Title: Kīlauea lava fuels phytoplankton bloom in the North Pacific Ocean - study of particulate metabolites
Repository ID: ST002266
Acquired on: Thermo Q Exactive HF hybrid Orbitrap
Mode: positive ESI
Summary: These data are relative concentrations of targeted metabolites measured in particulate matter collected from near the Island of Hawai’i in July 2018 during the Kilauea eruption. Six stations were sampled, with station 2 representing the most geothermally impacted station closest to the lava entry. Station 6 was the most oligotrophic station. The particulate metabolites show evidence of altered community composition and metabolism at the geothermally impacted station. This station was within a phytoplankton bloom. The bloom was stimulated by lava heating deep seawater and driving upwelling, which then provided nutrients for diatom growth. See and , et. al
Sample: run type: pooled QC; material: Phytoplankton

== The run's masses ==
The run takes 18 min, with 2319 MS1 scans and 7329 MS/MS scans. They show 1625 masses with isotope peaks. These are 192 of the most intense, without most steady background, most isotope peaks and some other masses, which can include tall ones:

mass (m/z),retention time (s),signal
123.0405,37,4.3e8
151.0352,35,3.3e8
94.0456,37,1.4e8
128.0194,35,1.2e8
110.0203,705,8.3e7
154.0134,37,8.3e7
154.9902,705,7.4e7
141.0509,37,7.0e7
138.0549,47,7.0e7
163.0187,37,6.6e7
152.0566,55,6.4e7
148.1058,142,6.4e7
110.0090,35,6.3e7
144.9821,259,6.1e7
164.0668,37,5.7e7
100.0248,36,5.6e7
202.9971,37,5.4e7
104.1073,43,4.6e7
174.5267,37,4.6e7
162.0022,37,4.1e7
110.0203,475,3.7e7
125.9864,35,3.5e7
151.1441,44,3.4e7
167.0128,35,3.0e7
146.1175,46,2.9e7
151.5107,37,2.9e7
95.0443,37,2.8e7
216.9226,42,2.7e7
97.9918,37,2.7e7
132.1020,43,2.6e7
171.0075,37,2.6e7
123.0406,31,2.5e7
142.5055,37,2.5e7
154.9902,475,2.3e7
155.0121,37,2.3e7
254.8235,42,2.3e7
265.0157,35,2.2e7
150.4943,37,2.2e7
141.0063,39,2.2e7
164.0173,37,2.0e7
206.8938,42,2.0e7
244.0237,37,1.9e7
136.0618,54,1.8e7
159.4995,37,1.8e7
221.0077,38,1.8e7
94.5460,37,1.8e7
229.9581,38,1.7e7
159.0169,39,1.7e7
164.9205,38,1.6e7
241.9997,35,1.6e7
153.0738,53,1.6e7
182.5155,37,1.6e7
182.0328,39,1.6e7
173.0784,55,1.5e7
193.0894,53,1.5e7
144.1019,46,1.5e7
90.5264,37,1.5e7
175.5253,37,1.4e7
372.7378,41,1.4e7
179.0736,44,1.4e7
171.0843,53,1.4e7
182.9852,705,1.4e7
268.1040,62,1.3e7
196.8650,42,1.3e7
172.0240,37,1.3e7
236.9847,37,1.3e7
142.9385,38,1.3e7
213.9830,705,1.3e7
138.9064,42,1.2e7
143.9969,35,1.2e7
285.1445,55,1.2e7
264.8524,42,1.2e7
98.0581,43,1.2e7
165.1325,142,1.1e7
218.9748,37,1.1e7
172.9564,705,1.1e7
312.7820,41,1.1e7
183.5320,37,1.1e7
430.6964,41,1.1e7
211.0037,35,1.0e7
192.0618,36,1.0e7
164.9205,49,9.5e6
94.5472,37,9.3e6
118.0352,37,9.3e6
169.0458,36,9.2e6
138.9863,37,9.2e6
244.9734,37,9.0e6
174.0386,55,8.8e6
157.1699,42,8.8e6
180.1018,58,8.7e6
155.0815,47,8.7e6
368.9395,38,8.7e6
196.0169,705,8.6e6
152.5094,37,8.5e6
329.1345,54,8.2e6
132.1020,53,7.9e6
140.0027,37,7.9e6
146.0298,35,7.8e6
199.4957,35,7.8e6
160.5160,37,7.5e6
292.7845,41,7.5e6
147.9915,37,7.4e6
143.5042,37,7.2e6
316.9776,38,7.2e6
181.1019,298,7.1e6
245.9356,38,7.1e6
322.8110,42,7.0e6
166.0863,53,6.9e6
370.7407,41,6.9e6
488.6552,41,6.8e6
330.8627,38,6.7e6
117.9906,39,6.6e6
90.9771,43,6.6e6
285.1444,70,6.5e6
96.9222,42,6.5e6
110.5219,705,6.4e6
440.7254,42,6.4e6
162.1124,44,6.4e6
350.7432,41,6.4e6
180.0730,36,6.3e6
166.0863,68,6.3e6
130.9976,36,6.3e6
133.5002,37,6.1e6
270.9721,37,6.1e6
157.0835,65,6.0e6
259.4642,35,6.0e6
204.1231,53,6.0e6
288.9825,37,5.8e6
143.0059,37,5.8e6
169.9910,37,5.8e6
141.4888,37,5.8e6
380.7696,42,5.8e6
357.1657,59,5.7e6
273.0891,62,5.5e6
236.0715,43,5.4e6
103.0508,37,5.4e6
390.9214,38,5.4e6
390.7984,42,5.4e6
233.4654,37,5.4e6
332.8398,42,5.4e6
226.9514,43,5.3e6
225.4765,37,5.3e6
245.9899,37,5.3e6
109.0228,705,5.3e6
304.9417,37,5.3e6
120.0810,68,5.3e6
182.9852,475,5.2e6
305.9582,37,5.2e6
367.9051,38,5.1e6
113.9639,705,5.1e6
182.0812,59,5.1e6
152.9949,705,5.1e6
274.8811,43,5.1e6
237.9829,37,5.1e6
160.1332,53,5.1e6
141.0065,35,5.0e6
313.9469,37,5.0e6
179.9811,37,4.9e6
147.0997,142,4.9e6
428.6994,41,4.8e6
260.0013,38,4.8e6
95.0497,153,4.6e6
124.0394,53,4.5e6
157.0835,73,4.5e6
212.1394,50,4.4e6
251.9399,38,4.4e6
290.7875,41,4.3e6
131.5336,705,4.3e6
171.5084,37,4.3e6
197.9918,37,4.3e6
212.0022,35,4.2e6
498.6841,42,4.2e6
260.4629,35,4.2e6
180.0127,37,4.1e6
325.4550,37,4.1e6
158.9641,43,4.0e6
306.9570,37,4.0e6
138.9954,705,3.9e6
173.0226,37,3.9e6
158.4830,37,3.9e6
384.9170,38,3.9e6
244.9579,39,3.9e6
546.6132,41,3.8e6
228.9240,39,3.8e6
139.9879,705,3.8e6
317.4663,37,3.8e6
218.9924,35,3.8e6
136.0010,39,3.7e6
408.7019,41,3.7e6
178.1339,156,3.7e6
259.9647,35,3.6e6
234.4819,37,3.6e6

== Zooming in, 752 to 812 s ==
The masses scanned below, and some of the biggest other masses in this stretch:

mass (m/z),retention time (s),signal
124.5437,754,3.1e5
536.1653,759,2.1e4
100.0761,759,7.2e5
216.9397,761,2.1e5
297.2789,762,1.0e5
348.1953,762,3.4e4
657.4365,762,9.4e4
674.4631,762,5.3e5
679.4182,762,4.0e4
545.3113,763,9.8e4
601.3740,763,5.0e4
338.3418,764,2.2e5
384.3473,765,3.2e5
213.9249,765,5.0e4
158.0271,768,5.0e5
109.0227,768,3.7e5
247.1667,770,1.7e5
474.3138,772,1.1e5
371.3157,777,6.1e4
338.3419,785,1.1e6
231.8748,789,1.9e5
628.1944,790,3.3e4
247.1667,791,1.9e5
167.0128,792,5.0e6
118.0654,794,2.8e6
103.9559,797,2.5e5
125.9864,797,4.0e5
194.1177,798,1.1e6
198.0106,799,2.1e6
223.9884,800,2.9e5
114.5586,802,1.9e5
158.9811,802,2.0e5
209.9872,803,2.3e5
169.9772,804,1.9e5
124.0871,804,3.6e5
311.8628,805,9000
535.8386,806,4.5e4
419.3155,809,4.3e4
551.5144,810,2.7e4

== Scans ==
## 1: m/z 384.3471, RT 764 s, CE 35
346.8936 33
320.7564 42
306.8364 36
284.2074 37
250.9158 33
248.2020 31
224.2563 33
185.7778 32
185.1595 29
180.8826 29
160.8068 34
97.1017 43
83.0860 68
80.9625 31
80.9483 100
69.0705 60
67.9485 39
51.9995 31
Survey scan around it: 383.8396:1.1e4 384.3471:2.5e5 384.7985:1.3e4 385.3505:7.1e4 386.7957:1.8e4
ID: Best ion formula, uncertain: C23H46NO3+. Some main peaks are unassigned, so the spectrum may be mixed.

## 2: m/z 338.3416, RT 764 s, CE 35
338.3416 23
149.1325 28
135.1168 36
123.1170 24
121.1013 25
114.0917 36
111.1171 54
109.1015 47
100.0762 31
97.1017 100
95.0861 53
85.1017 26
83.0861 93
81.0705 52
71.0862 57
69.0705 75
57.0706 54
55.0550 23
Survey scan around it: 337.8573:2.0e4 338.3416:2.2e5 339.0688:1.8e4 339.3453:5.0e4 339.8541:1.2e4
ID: C22H43NO, seen as [M+H]+: FA 22:1 amide.
Peaks:
55.0550 = C4H7+
57.0706 = C4H9+
69.0705 = C5H9+
71.0862 = C5H11+
81.0705 = C6H9+
83.0861 = C6H11+
85.1017 = C6H13+
95.0861 = C7H11+
97.1017 = C7H13+
100.0762 = C5H10NO+
109.1015 = C8H13+
111.1171 = C8H15+
114.0917 = C6H12NO+
121.1013 = C9H13+
123.1170 = C9H15+
135.1168 = C10H15+
149.1325 = C11H17+
338.3416 = precursor

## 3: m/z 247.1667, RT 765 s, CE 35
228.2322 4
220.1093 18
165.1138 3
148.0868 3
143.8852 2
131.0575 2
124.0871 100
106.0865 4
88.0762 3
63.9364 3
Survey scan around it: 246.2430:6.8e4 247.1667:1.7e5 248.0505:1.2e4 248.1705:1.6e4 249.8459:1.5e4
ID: Ion formula C12H19N6+; adduct and structure open. Confidence 0.97.
Peaks:
124.0871 = C6H10N3+ (loss of C6H9N3)

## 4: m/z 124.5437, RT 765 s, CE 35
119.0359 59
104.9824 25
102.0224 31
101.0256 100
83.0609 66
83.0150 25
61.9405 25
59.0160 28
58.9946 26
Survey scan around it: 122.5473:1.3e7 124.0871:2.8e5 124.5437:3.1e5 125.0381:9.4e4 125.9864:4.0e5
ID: No formula scored well. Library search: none. The spectrum may be mixed.

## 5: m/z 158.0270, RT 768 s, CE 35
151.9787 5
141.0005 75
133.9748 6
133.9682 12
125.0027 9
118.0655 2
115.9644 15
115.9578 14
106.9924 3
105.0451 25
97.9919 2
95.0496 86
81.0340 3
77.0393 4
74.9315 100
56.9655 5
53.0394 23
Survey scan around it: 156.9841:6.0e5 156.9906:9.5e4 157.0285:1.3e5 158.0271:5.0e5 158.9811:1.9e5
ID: Ion formula C6H8NO2S+; adduct and structure open. Confidence 1.00. Class: Benzene and substituted derivatives.
Peaks:
53.0394 = C4H5+ (loss of C2H3NO2S)
77.0393 = C6H5+ (loss of H3NO2S)
95.0496 = C6H7O+ (loss of HNOS)
141.0005 = C6H5O2S+ (loss of NH3)

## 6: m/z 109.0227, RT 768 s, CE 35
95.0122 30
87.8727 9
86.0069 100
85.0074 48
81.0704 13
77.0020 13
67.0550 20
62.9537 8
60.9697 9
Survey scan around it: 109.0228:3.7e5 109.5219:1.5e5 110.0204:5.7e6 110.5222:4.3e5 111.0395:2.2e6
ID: No formula scored well. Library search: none.

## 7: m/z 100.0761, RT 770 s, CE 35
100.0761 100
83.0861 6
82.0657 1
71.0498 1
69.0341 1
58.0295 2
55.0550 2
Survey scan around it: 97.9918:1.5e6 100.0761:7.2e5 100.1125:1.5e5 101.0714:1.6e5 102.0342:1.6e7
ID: Best ion formula, uncertain: C5H10NO+.

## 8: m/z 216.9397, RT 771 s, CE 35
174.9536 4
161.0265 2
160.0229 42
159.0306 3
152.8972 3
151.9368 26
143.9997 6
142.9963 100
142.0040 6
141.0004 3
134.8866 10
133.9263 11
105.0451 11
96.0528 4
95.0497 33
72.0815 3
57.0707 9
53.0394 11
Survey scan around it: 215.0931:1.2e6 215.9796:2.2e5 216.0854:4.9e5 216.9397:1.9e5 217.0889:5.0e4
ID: No formula scored well. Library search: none.

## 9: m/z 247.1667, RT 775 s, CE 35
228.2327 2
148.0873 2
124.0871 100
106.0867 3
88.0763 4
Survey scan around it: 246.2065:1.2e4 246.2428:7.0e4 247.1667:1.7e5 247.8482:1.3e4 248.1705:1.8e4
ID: Ion formula C12H19N6+; adduct and structure open. Confidence 0.97.
Peaks:
124.0871 = C6H10N3+ (loss of C6H9N3)

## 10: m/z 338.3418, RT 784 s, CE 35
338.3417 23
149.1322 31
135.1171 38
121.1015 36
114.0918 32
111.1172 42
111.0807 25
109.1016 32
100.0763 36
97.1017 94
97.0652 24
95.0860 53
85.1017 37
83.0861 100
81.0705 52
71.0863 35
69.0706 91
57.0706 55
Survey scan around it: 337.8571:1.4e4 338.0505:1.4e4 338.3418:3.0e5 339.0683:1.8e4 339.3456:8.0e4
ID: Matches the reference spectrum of FA 22:1 amide: C22H43NO, ion [M+H]+. The chain is known only by its carbons and double bonds.
Peaks:
57.0706 = C4H9+
69.0706 = C5H9+
71.0863 = C5H11+
81.0705 = C6H9+
83.0861 = C6H11+
85.1017 = C6H13+
95.0860 = C7H11+
97.0652 = C6H9O+
97.1017 = C7H13+
100.0763 = C5H10NO+
109.1016 = C8H13+
111.0807 = C7H11O+
111.1172 = C8H15+
114.0918 = C6H12NO+
121.1015 = C9H13+
135.1171 = C10H15+
149.1322 = C11H17+
338.3417 = precursor

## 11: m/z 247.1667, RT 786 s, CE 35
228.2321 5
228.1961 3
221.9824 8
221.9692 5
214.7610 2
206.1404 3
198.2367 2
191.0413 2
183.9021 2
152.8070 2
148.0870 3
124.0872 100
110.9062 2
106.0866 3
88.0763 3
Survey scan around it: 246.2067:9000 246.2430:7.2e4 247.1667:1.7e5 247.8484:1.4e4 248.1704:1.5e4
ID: Ion formula C12H19N6+; adduct and structure open. Confidence 0.97.
Peaks:
124.0872 = C6H10N3+ (loss of C6H9N3)

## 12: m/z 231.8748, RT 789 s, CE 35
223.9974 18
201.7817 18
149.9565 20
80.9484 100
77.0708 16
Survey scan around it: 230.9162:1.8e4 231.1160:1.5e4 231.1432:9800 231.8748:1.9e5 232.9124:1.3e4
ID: Reads as inorganic or metal-containing ion. Confidence 0.65.

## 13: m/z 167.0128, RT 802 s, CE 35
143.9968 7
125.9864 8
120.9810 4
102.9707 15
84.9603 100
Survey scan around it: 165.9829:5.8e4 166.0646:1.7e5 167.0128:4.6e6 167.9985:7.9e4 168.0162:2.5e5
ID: Reads as inorganic or metal-containing ion. Confidence 0.80.

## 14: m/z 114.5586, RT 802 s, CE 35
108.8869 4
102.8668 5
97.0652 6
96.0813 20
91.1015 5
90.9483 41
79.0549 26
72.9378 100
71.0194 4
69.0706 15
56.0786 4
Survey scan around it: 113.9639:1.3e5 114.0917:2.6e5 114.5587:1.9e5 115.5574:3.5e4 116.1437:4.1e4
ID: No formula scored well. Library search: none. The spectrum may be mixed.

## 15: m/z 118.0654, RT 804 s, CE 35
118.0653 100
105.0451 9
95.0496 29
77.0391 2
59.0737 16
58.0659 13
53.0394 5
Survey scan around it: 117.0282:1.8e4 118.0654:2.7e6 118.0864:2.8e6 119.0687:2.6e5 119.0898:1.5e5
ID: Ion formula C8H8N+; adduct and structure open. The spectrum may be mixed.

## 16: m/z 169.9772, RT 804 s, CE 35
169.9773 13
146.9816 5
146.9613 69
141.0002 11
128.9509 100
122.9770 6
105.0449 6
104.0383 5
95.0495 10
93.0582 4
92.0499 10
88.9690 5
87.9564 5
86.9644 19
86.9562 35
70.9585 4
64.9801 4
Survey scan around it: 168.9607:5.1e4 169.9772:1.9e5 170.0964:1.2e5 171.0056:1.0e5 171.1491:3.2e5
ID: Reads as inorganic or metal-containing ion. Confidence 0.80.

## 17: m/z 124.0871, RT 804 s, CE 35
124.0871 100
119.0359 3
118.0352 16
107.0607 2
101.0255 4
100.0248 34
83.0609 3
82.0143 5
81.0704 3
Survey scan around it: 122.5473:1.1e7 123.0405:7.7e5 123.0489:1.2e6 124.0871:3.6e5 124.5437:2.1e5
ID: Ion C6H10N3+, likely [M+H]+ of C6H9N3; structure open. The spectrum may be mixed.

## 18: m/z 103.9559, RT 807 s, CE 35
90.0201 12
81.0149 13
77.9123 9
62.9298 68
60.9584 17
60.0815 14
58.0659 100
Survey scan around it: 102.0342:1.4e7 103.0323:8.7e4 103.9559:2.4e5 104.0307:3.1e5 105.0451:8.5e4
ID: No formula scored well. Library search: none. The spectrum may be mixed.

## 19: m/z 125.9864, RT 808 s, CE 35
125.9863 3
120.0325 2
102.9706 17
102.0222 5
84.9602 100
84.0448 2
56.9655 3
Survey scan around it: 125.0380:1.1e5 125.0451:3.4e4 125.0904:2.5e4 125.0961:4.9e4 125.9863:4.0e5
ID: Probably not a sample metabolite as such: calcium adduct ion, CaC3H4NO2+. Confidence 0.65.

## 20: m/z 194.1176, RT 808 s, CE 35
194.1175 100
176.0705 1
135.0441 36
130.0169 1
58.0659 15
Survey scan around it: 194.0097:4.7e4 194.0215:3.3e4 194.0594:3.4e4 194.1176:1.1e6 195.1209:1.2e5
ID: [M]+ of C11H16NO2; best candidate, uncertain: (4-carboxyphenyl)methyl-trimethylazanium, C[N+](C)(C)Cc1ccc(C(=O)O)cc1. Confidence 0.58.
Peaks:
58.0659 = C3H8N+ (loss of C8H8O2)
135.0441 = C8H7O2+ (loss of C3H9N)
194.1175 = precursor
Chance of each structure for C11H16NO2 [M]+:
58% (4-carboxyphenyl)methyl-trimethylazanium, C[N+](C)(C)Cc1ccc(C(=O)O)cc1
6% (3-carboxyphenyl)methyl-trimethylazanium, C[N+](C)(C)Cc1cccc(C(=O)O)c1
36% other

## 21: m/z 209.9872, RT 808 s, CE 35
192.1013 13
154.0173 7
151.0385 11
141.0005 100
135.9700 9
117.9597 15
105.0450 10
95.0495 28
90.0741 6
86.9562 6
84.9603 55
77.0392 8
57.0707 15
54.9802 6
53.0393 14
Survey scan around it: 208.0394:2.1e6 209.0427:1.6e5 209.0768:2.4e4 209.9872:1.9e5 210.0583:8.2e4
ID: No formula scored well. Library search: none.

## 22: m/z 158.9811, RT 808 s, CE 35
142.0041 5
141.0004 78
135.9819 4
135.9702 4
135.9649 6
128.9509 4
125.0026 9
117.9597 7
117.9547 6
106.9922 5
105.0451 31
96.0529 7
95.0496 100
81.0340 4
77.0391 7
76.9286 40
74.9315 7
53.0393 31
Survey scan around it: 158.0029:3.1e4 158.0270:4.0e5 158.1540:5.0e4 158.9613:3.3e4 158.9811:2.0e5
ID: No formula scored well. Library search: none.

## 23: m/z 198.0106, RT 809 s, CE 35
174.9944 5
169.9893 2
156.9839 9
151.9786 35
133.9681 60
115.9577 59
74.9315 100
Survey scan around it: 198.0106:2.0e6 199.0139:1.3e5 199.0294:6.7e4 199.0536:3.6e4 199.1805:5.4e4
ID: Reads as inorganic or metal-containing ion. Confidence 0.80.

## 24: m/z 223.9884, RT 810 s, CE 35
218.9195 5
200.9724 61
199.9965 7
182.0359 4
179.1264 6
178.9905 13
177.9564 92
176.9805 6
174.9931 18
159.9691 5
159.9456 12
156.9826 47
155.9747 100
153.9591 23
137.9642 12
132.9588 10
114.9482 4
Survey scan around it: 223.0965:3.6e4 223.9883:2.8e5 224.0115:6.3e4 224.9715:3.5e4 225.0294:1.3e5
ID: Reads as inorganic or metal-containing ion. Confidence 0.80.

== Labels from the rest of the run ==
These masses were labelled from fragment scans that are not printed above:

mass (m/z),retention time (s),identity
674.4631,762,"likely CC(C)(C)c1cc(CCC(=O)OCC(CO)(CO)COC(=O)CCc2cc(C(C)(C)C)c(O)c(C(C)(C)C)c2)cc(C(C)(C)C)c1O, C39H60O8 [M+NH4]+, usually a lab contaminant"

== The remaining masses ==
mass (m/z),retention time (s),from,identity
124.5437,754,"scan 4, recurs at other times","no label (perhaps background, or a peak's tail)"
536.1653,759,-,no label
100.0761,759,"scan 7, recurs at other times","tentatively C5H10NO+ (perhaps background, or a peak's tail)"
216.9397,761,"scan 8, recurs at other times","no label (perhaps background, or a peak's tail)"
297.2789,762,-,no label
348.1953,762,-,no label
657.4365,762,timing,"probably [M+H]+ of the molecule that gives 674.4631 (C39H60O8), usually a lab contaminant"
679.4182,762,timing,"probably [M+Na]+ of the molecule that gives 674.4631 (C39H60O8), usually a lab contaminant"
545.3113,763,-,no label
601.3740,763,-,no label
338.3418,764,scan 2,"putatively FA 22:1 amide, C22H43NO [M+H]+, usually a lab contaminant"
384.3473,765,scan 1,tentatively C23H46NO3+ (the spectrum may be mixed)
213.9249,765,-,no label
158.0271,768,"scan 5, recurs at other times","C6H8NO2S+ (perhaps background, or a peak's tail)"
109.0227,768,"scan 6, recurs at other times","no label (perhaps background, or a peak's tail)"
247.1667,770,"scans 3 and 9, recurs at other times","C12H19N6+ (perhaps background, or a peak's tail)"
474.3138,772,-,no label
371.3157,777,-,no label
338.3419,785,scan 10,"putatively FA 22:1 amide, C22H43NO [M+H]+, usually a lab contaminant"
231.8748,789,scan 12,probably an inorganic or metal-containing ion
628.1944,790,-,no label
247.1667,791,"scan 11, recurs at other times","C12H19N6+ (perhaps background, or a peak's tail)"
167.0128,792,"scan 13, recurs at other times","probably an inorganic or metal-containing ion (perhaps background, or a peak's tail)"
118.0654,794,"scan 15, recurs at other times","probably C8H8N+ (the spectrum may be mixed) (perhaps background, or a peak's tail)"
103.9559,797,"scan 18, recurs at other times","no label (perhaps background, or a peak's tail)"
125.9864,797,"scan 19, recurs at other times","probably a calcium adduct ion (perhaps background, or a peak's tail)"
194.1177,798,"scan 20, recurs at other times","tentatively (4-carboxyphenyl)methyl-trimethylazanium, C11H16NO2 [M]+, usually a lab contaminant (perhaps background, or a peak's tail)"
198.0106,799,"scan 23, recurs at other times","probably an inorganic or metal-containing ion (perhaps background, or a peak's tail)"
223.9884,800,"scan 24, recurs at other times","probably an inorganic or metal-containing ion (perhaps background, or a peak's tail)"
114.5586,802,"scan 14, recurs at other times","no label (perhaps background, or a peak's tail)"
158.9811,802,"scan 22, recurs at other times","no label (perhaps background, or a peak's tail)"
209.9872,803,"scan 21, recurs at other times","no label (perhaps background, or a peak's tail)"
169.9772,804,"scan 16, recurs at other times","probably an inorganic or metal-containing ion (perhaps background, or a peak's tail)"
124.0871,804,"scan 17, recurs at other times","probably C6H9N3 [M+H]+ (the spectrum may be mixed) (perhaps background, or a peak's tail)"
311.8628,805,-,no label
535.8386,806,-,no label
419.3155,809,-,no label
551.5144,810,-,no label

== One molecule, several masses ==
- At 762 s, 3 masses probably come from one molecule, likely CC(C)(C)c1cc(CCC(=O)OCC(CO)(CO)COC(=O)CCc2cc(C(C)(C)C)c(O)c(C(C)(C)C)c2)cc(C(C)(C)C)c1O (C39H60O8), usually a lab contaminant: 674.4631 [M+NH4]+, 657.4365 [M+H]+ and 679.4182 [M+Na]+.